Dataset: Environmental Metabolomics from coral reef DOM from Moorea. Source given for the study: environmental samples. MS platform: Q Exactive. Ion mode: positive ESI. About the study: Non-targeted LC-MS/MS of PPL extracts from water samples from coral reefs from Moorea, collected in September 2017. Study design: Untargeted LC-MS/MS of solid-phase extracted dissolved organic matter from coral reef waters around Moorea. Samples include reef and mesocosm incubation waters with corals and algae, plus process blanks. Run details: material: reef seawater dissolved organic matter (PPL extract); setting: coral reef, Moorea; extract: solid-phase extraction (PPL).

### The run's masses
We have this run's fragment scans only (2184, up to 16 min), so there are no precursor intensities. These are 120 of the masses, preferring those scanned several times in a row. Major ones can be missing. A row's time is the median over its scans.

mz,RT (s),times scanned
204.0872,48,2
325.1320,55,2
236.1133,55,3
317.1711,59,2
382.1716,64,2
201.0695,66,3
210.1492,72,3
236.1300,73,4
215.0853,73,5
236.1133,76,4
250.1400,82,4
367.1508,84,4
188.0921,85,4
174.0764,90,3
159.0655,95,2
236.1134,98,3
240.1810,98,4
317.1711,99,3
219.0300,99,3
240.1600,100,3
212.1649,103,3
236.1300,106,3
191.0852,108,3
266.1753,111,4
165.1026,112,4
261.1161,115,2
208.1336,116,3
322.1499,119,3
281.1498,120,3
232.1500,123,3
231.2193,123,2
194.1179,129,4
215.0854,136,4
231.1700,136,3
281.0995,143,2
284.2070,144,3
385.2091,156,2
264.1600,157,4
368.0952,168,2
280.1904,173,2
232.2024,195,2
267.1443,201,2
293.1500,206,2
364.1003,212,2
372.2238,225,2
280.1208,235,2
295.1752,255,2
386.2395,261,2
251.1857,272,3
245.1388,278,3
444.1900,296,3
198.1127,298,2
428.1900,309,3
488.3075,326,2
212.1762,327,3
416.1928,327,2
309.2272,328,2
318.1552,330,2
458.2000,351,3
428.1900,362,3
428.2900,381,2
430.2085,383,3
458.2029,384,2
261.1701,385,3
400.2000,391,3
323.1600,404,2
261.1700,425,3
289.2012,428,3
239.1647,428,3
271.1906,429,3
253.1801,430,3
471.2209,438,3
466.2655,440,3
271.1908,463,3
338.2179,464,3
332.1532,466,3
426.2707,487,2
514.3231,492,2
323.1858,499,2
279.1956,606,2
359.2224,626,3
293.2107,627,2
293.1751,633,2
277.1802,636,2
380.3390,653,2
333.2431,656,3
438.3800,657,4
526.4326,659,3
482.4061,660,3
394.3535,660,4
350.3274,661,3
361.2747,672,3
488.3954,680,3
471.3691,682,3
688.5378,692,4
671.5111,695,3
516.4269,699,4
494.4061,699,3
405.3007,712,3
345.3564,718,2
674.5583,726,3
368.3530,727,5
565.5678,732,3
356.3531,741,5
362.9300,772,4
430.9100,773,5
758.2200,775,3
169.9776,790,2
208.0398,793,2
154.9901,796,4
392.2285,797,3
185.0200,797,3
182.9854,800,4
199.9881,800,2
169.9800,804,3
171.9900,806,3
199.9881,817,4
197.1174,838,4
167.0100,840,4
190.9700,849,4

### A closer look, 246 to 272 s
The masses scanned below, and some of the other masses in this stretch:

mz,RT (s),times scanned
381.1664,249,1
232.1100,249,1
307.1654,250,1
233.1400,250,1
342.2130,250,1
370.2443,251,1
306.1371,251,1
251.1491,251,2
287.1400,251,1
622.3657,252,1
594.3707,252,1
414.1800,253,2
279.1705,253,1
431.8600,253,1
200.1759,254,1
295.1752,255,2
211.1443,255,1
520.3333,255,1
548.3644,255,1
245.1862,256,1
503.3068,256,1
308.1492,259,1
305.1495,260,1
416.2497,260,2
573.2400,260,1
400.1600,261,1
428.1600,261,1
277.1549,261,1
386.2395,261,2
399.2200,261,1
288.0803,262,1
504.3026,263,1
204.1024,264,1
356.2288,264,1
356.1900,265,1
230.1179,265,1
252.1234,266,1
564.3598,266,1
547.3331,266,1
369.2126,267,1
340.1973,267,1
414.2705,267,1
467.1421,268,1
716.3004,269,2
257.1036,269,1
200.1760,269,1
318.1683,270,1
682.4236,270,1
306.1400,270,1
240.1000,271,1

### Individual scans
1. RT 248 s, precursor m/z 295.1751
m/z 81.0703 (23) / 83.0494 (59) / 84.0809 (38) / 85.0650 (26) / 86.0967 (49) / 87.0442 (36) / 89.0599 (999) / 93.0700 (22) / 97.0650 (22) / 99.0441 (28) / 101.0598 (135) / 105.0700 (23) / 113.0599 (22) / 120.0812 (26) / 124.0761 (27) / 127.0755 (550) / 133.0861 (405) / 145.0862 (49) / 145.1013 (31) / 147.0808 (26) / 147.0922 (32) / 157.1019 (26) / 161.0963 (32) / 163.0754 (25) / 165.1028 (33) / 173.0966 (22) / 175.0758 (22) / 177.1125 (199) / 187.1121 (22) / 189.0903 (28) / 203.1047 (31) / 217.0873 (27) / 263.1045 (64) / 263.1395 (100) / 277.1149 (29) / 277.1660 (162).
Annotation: C13H27O7+; most likely C13H26O7 as [M+H]+. No structure assigned. Confidence 0.87.
Fragment ions:
- 83.0494 C5H7O+
- 89.0599 C4H9O2+
- 101.0598 C5H9O2+
- 127.0755 C7H11O2+
- 133.0861 C6H13O3+
- 145.0862 C7H13O3+
- 177.1125 C8H17O4+
- 277.1660 C13H25O6+

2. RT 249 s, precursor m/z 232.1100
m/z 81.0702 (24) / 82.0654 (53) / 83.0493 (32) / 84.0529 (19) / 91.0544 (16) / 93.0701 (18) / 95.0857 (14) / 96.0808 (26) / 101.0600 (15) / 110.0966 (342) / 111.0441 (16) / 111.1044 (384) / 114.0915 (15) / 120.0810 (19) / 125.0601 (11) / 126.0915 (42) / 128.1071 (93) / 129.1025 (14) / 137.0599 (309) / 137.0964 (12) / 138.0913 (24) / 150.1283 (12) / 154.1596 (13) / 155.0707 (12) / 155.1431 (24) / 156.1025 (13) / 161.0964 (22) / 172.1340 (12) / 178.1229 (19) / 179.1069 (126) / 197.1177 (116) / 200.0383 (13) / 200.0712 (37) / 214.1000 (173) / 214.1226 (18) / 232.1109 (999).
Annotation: Candidate ion formulas, none certain: C11H19ClNO2+ 0.15. Losses from the precursor: H2O to 214.1000. Small ions: 155.1431 C10H19O+, 128.1071 C7H14NO+, 126.0915 C7H12NO+, 110.0966 C7H12N+, 96.0808 C6H10N+, 83.0493 C5H7O+, 82.0654 C5H8N+, 81.0702 C6H9+.

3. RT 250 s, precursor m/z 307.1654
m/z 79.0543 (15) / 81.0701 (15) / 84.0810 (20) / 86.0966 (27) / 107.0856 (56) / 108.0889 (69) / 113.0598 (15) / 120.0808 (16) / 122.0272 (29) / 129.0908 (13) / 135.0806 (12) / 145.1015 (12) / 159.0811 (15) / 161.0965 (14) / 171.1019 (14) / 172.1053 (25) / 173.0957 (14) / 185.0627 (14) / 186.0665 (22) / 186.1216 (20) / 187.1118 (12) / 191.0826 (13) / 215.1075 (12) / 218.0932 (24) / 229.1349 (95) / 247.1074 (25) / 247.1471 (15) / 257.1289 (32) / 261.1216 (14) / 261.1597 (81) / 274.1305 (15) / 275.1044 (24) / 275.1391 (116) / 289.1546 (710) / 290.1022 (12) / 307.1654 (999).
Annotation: C16H23N2O4+; most likely C16H22N2O4 as [M+H]+. No structure assigned. Confidence 0.88.
Fragment ions:
- 107.0856 C8H11+
- 229.1349 C14H17N2O+
- 257.1289 C15H17N2O2+
- 261.1597 C15H21N2O2+
- 275.1391 C15H19N2O3+
- 289.1546 C16H21N2O3+
- 307.1654 C16H23N2O4+ precursor

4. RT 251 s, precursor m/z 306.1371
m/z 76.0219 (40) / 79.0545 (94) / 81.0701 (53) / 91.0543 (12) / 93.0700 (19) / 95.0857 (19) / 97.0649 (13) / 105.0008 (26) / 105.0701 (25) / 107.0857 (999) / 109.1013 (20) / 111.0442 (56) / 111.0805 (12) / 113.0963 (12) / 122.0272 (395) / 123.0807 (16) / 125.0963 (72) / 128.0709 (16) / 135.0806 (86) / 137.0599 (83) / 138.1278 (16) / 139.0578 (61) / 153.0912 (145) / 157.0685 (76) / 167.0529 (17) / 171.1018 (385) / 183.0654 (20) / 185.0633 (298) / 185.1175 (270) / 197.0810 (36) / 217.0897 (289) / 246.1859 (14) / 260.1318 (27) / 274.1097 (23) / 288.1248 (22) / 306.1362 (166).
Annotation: The ion is C13H24NO5S+. Confidence 0.97.
Fragment ions:
- 76.0219 C2H6NS+
- 79.0545 C6H7+
- 81.0701 C6H9+
- 107.0857 C8H11+
- 111.0442 C6H7O2+
- 122.0272 C3H8NO2S+
- 125.0963 C8H13O+
- 135.0806 C9H11O+
- 137.0599 C8H9O2+
- 139.0578 C8H11S+
- 153.0912 C9H13O2+
- 157.0685 C8H13OS+
- 171.1018 C9H15O3+
- 185.0633 C9H13O2S+
- 185.1175 C10H17O3+
- 217.0897 C10H17O3S+
- 306.1362 C13H24NO5S+ precursor

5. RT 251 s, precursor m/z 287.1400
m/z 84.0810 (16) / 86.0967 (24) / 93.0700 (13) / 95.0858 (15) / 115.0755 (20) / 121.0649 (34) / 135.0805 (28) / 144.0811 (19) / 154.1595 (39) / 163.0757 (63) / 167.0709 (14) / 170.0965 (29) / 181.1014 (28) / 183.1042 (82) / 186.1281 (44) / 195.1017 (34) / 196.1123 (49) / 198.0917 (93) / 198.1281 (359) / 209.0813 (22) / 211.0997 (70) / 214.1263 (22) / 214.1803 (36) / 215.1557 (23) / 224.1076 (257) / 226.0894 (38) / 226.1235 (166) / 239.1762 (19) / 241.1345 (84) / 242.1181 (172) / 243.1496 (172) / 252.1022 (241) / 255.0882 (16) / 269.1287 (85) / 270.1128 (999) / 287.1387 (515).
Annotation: C16H19N2O3+; most likely C16H18N2O3 as [M+H]+. No structure assigned. Confidence 0.91.
Fragment ions:
- 163.0757 C10H11O2+
- 186.1281 C13H16N+
- 196.1123 C14H14N+
- 198.0917 C13H12NO+
- 198.1281 C14H16N+
- 224.1076 C15H14NO+
- 226.1235 C15H16NO+
- 241.1345 C15H17N2O+
- 242.1181 C15H16NO2+
- 243.1496 C15H19N2O+
- 252.1022 C16H14NO2+
- 269.1287 C16H17N2O2+
- 270.1128 C16H16NO3+
- 287.1387 C16H19N2O3+ precursor

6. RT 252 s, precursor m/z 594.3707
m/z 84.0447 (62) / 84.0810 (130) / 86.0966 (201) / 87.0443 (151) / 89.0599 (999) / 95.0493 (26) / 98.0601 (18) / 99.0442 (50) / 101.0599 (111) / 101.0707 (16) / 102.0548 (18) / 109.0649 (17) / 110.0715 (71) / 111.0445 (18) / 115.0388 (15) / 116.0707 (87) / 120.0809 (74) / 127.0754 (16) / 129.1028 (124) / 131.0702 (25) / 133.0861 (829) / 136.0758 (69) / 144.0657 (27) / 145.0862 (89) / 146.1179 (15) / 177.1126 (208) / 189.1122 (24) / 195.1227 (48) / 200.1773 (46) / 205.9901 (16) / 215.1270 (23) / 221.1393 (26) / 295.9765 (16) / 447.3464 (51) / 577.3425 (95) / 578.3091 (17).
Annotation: The ion is C25H56NO14+. Confidence 0.99.
Fragment ions:
- 87.0443 C4H7O2+
- 89.0599 C4H9O2+
- 99.0442 C5H7O2+
- 101.0599 C5H9O2+
- 133.0861 C6H13O3+
- 145.0862 C7H13O3+
- 177.1126 C8H17O4+
- 195.1227 C8H19O5+
- 577.3425 C25H53O14+

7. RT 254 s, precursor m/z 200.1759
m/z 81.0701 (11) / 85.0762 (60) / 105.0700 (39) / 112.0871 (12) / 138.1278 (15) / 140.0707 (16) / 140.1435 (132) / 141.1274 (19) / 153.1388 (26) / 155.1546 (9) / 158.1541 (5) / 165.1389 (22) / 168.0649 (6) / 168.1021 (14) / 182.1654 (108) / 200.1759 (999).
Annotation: The ion is C10H22N3O+. Confidence 0.99.
Fragment ions:
- 81.0701 C6H9+
- 85.0762 C4H9N2+
- 105.0700 C8H9+
- 112.0871 C5H10N3+
- 138.1278 C9H16N+
- 140.1435 C9H18N+
- 141.1274 C9H17O+
- 153.1388 C9H17N2+
- 155.1546 C9H19N2+
- 165.1389 C10H17N2+
- 182.1654 C10H20N3+
- 200.1759 C10H22N3O+ precursor

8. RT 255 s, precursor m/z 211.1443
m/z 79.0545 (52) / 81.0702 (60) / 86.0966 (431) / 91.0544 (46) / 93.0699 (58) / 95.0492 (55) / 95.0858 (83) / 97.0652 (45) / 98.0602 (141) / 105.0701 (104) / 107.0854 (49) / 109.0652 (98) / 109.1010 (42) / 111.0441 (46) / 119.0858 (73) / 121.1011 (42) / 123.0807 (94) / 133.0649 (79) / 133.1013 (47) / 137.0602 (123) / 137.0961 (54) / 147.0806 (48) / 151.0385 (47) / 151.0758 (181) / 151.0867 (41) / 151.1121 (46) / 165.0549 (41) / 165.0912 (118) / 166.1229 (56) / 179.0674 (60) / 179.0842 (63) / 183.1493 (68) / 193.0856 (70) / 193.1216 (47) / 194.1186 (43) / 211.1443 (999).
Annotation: Tentative composition C11H19N2O2+. Confidence 0.89.
Fragment ions:
- 79.0545 C6H7+
- 81.0702 C6H9+
- 86.0966 C5H12N+
- 91.0544 C7H7+
- 93.0699 C7H9+
- 95.0492 C6H7O+
- 95.0858 C7H11+
- 97.0652 C6H9O+
- 98.0602 C5H8NO+
- 105.0701 C8H9+
- 107.0854 C8H11+
- 109.0652 C7H9O+
- 109.1010 C8H13+
- 111.0441 C6H7O2+
- 119.0858 C9H11+
- 121.1011 C9H13+
- 123.0807 C8H11O+
- 133.0649 C9H9O+
- 133.1013 C10H13+
- 137.0602 C8H9O2+
- 137.0961 C9H13O+
- 147.0806 C10H11O+
- 151.0758 C9H11O2+
- 151.0867 C8H11N2O+
- 151.1121 C10H15O+
- 165.0912 C10H13O2+
- 166.1229 C10H16NO+
- 183.1493 C10H19N2O+
- 194.1186 C11H16NO2+
- 211.1443 C11H19N2O2+ precursor

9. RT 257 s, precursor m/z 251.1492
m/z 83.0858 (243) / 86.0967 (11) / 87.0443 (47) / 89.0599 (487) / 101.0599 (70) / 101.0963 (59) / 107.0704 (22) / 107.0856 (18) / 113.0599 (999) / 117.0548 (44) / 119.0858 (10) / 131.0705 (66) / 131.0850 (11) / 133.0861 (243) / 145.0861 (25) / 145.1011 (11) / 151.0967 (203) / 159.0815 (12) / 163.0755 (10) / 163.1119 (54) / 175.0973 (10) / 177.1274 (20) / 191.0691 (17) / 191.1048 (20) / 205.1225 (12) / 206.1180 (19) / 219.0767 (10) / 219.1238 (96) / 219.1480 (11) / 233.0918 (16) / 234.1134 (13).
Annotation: C11H23O6+; most likely C11H22O6 as [M+H]+. No structure assigned. Confidence 0.98.
Fragment ions:
- 83.0858 C6H11+
- 87.0443 C4H7O2+
- 89.0599 C4H9O2+
- 101.0599 C5H9O2+
- 101.0963 C6H13O+
- 113.0599 C6H9O2+
- 117.0548 C5H9O3+
- 131.0705 C6H11O3+
- 133.0861 C6H13O3+
- 151.0967 C6H15O4+
- 219.1238 C10H19O5+

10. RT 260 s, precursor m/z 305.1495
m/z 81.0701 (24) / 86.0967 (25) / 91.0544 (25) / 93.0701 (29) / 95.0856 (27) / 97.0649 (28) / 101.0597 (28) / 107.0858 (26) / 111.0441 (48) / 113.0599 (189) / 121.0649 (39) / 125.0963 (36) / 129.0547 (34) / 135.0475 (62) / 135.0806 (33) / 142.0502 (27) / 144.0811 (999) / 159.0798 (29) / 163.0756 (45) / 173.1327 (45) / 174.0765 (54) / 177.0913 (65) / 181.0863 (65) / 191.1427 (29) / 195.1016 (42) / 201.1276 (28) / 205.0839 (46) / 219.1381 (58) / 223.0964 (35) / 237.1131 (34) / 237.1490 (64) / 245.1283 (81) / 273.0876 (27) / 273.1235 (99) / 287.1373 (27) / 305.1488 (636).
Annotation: C16H21N2O4+; most likely C16H20N2O4 as [M+H]+. No structure assigned. This scan alone may not settle the call. Confidence 0.86.
Fragment ions:
- 111.0441 C6H7O2+
- 113.0599 C6H9O2+
- 144.0811 C10H10N+
- 163.0756 C10H11O2+
- 173.1327 C13H17+
- 174.0765 C7H12NO4+
- 177.0913 C11H13O2+
- 181.0863 C10H13O3+
- 195.1016 C11H15O3+
- 219.1381 C14H19O2+
- 237.1490 C14H21O3+
- 245.1283 C14H17N2O2+
- 273.1235 C15H17N2O3+
- 305.1488 C16H21N2O4+ precursor
Ranked candidates for C16H20N2O4 [M+H]+:
- O=C(O)CCCC(NCCc1c[nH]c2ccccc12)C(=O)O: 25%
- COC(=O)CCC(NCCc1c[nH]c2ccccc12)C(=O)O (in silico): 3%
- CC(=O)OC(C)C(NCCc1c[nH]c2ccccc12)C(=O)O (in silico): 3%
- something else: 69%

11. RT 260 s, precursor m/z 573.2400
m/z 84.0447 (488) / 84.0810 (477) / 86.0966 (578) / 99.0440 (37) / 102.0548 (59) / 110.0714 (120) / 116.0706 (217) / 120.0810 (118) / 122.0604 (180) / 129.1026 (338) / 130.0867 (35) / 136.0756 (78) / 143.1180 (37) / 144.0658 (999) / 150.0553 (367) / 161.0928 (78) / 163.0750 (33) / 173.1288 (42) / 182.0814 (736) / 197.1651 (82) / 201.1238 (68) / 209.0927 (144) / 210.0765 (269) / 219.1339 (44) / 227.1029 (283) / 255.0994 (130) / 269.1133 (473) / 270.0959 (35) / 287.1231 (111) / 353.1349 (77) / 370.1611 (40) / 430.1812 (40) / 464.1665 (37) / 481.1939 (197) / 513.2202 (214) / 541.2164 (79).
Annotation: The ion is C24H37N4O12+. Confidence 0.91.
Fragment ions:
- 84.0447 C4H6NO+
- 84.0810 C5H10N+
- 86.0966 C5H12N+
- 102.0548 C4H8NO2+
- 110.0714 C5H8N3+
- 116.0706 C5H10NO2+
- 120.0810 C8H10N+
- 122.0604 C7H8NO+
- 129.1026 C6H13N2O+
- 136.0756 C8H10NO+
- 144.0658 C6H10NO3+
- 150.0553 C8H8NO2+
- 161.0928 C6H13N2O3+
- 173.1288 C8H17N2O2+
- 182.0814 C9H12NO3+
- 197.1651 C11H21N2O+
- 201.1238 C9H17N2O3+
- 209.0927 C10H13N2O3+
- 210.0765 C10H12NO4+
- 219.1339 C9H19N2O4+
- 227.1029 C10H15N2O4+
- 269.1133 C12H17N2O5+
- 287.1231 C12H19N2O6+
- 353.1349 C16H21N2O7+
- 481.1939 C21H29N4O9+
- 513.2202 C22H33N4O10+
- 541.2164 C23H33N4O11+

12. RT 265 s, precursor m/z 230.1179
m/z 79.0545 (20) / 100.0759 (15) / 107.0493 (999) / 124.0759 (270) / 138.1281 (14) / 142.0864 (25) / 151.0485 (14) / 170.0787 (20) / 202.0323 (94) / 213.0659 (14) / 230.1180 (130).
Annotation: The ion is C14H16NO2+. Confidence 1.00.
Fragment ions:
- 107.0493 C7H7O+
- 124.0759 C7H10NO+
- 230.1180 C14H16NO2+ precursor

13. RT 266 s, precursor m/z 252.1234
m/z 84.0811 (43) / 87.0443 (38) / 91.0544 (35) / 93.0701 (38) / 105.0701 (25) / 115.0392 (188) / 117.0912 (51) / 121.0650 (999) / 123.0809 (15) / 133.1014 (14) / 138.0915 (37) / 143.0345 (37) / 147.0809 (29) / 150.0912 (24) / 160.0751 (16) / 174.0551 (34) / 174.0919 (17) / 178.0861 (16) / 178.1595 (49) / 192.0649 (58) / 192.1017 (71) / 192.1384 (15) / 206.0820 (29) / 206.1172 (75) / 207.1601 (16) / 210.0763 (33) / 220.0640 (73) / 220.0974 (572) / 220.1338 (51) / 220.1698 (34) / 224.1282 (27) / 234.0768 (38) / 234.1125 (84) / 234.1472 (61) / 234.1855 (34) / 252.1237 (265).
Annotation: C13H18NO4+; most likely C13H17NO4 as [M+H]+. No structure assigned. Confidence 0.95.
Fragment ions:
- 84.0811 C5H10N+
- 115.0392 C5H7O3+
- 117.0912 C6H13O2+
- 121.0650 C8H9O+
- 192.1017 C11H14NO2+
- 206.1172 C12H16NO2+
- 220.0974 C12H14NO3+
- 234.1125 C13H16NO3+
- 252.1237 C13H18NO4+ precursor
Ranked candidates for C13H17NO4 [M+H]+:
- methyl 4-[2-(4-hydroxyphenyl)ethylamino]-4-oxobutanoate, COC(=O)CCC(=O)NCCc1ccc(O)cc1 (in silico): 16%
- something else: 84%

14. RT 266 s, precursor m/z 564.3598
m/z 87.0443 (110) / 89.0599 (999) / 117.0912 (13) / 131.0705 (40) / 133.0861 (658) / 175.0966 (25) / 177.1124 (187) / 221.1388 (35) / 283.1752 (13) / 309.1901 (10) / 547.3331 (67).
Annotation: [M+NH4]+, C24H50O13, OCCOCCOCCOCCOCCOCCOCCOCCOCCOCCOCCOCCO, dodecaethylene glycol [level 2].
Fragment ions:
- 87.0443 C4H7O2+
- 89.0599 C4H9O2+
- 117.0912 C6H13O2+
- 131.0705 C6H11O3+
- 133.0861 C6H13O3+
- 175.0966 C8H15O4+
- 177.1124 C8H17O4+
- 221.1388 C10H21O5+
- 309.1901 C14H29O7+
- 547.3331 C24H51O13+

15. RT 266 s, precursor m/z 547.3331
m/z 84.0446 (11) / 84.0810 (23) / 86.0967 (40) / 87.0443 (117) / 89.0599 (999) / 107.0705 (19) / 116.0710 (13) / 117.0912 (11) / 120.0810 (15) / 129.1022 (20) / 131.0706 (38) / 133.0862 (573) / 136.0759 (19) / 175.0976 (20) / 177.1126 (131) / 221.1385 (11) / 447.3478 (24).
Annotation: Comes out with scan 14, and the two masses fit one molecule, C24H50O13, as [M+NH4]+ there and [M+H]+ here. [M+H]+ of C24H50O13, probably dodecaethylene glycol, OCCOCCOCCOCCOCCOCCOCCOCCOCCOCCOCCOCCO. Confidence 0.84. Class: Organooxygen compounds.
Fragment ions:
- 87.0443 C4H7O2+
- 89.0599 C4H9O2+
- 133.0862 C6H13O3+
- 177.1126 C8H17O4+
Ranked candidates for C24H50O13 [M+H]+:
- dodecaethylene glycol, OCCOCCOCCOCCOCCOCCOCCOCCOCCOCCOCCOCCO: 84%
- something else: 16%

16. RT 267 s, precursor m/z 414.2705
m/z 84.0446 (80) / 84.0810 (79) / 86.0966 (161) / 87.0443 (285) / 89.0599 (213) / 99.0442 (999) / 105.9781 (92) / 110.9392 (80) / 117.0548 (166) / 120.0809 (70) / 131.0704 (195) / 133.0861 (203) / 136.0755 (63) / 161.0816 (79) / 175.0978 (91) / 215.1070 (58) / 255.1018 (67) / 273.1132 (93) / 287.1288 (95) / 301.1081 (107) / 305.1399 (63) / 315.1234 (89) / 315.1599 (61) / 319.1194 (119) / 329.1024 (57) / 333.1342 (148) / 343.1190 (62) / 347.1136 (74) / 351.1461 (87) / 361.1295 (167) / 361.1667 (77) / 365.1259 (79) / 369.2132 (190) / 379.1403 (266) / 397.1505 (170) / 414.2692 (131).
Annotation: C18H40NO9+; most likely C18H36O9 as [M+NH4]+. No structure assigned. Confidence 0.96.
Fragment ions:
- 87.0443 C4H7O2+
- 89.0599 C4H9O2+
- 99.0442 C5H7O2+
- 117.0548 C5H9O3+
- 131.0704 C6H11O3+
- 133.0861 C6H13O3+
- 161.0816 C7H13O4+
- 175.0978 C8H15O4+
- 215.1070 C14H15O2+
- 369.2132 C16H33O9+
- 414.2692 C18H40NO9+ precursor
Ranked candidates for C18H36O9 [M+NH4]+:
- CCOCCOCCOCCOCCOCCOCCOCCC(=O)OC: 16%
- something else: 84%

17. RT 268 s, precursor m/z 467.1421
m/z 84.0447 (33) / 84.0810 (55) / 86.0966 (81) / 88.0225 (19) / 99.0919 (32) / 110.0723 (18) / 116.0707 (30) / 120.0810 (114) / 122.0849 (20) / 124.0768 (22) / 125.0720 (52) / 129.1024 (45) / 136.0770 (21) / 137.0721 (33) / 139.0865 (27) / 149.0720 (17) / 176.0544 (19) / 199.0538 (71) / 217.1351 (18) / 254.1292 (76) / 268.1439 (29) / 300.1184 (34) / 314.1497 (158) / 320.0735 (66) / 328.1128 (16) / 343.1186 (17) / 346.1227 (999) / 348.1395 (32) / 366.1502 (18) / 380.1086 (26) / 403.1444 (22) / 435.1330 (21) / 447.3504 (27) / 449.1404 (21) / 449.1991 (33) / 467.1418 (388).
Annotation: Tentative composition C20H27N4O5S2+. Confidence 0.60.
Fragment ions:
- 84.0810 C5H10N+
- 86.0966 C5H12N+
- 120.0810 C8H10N+
- 125.0720 C6H9N2O+
- 129.1024 C6H13N2O+
- 254.1292 C15H16N3O+
- 314.1497 C17H20N3O3+
- 346.1227 C17H20N3O3S+
- 467.1418 C20H27N4O5S2+ precursor

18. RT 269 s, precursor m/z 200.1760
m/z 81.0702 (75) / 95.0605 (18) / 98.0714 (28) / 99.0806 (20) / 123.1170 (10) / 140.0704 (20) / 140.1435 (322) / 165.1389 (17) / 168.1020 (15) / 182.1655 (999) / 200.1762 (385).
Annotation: C10H22N3O+; most likely C10H21N3O as [M+H]+. No structure assigned. Confidence 0.95.
Fragment ions:
- 81.0702 C6H9+
- 140.1435 C9H18N+
- 182.1655 C10H20N3+
- 200.1762 C10H22N3O+ precursor

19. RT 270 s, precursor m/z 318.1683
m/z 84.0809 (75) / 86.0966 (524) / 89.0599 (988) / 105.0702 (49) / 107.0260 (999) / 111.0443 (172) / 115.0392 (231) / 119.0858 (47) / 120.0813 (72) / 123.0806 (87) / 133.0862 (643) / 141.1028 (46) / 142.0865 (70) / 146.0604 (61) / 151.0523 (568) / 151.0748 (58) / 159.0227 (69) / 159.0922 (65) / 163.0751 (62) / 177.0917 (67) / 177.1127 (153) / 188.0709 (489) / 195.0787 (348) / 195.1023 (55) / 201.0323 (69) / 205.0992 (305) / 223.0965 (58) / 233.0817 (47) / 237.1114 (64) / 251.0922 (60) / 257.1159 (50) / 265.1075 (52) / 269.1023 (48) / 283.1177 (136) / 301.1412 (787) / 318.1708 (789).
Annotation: The ion is C12H29ClNO6+. Confidence 0.92.
Fragment ions:
- 89.0599 C4H9O2+
- 105.0702 C8H9+
- 107.0260 C4H8ClO+
- 111.0443 C6H7O2+
- 115.0392 C5H7O3+
- 119.0858 C9H11+
- 123.0806 C8H11O+
- 133.0862 C6H13O3+
- 151.0523 C6H12ClO2+
- 151.0748 C9H11O2+
- 205.0992 C10H18ClO2+
- 257.1159 C10H22ClO5+
- 301.1412 C12H26ClO6+
- 318.1708 C12H29ClNO6+ precursor

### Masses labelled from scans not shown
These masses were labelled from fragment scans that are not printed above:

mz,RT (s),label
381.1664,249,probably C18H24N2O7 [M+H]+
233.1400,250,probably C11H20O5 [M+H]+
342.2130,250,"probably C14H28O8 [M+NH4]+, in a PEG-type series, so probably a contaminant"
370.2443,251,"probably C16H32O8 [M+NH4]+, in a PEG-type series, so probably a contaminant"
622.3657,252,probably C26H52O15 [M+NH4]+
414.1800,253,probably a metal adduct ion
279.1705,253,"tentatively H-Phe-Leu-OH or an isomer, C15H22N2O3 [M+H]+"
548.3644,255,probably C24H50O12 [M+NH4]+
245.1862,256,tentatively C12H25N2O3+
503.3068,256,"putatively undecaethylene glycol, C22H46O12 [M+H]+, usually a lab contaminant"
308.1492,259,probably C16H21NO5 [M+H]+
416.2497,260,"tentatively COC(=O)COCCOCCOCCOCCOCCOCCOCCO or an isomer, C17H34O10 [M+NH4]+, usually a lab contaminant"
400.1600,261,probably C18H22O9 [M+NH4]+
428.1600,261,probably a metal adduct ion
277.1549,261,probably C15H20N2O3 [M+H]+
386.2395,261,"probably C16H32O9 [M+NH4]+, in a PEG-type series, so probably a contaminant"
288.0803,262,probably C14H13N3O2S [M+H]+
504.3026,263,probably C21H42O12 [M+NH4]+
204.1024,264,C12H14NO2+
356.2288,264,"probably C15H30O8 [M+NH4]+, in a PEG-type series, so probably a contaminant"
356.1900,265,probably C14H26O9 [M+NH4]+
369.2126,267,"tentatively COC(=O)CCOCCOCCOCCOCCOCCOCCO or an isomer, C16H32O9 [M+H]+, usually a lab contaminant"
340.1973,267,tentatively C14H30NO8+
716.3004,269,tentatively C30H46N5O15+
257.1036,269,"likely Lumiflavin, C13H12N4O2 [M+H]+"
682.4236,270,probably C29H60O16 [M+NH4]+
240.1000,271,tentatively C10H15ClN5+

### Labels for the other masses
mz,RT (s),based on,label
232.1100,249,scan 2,unknown
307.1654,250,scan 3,probably C16H22N2O4 [M+H]+
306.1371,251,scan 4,C13H24NO5S+
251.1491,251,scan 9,probably C11H22O6 [M+H]+
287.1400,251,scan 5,probably C16H18N2O3 [M+H]+
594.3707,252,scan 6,C25H56NO14+
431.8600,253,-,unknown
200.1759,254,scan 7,C10H22N3O+
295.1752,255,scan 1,probably C13H26O7 [M+H]+
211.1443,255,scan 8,tentatively C11H19N2O2+
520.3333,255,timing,"probably [M+NH4]+ of the molecule that gives 503.3068 (putatively undecaethylene glycol), usually a lab contaminant"
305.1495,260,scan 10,probably C16H20N2O4 [M+H]+
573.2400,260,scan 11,C24H37N4O12+
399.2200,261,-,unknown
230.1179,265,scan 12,C14H16NO2+
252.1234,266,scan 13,probably C13H17NO4 [M+H]+
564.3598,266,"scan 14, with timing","probably [M+NH4]+ of the molecule that gives 547.3331 (likely dodecaethylene glycol), usually a lab contaminant"
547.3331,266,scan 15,"likely dodecaethylene glycol, C24H50O13 [M+H]+, usually a lab contaminant"
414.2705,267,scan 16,"probably C18H36O9 [M+NH4]+, in a PEG-type series, so probably a contaminant"
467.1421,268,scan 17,tentatively C20H27N4O5S2+
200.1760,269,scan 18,probably C10H21N3O [M+H]+
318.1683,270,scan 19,C12H29ClNO6+
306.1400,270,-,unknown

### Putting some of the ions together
- At 256 s, 2 masses probably come from one molecule, putatively undecaethylene glycol (C22H46O12), usually a lab contaminant: 503.3068 [M+H]+ and 520.3333 [M+NH4]+.
- At 266 s, 2 masses probably come from one molecule, likely dodecaethylene glycol (C24H50O13), usually a lab contaminant: 547.3331 [M+H]+ and 564.3598 [M+NH4]+.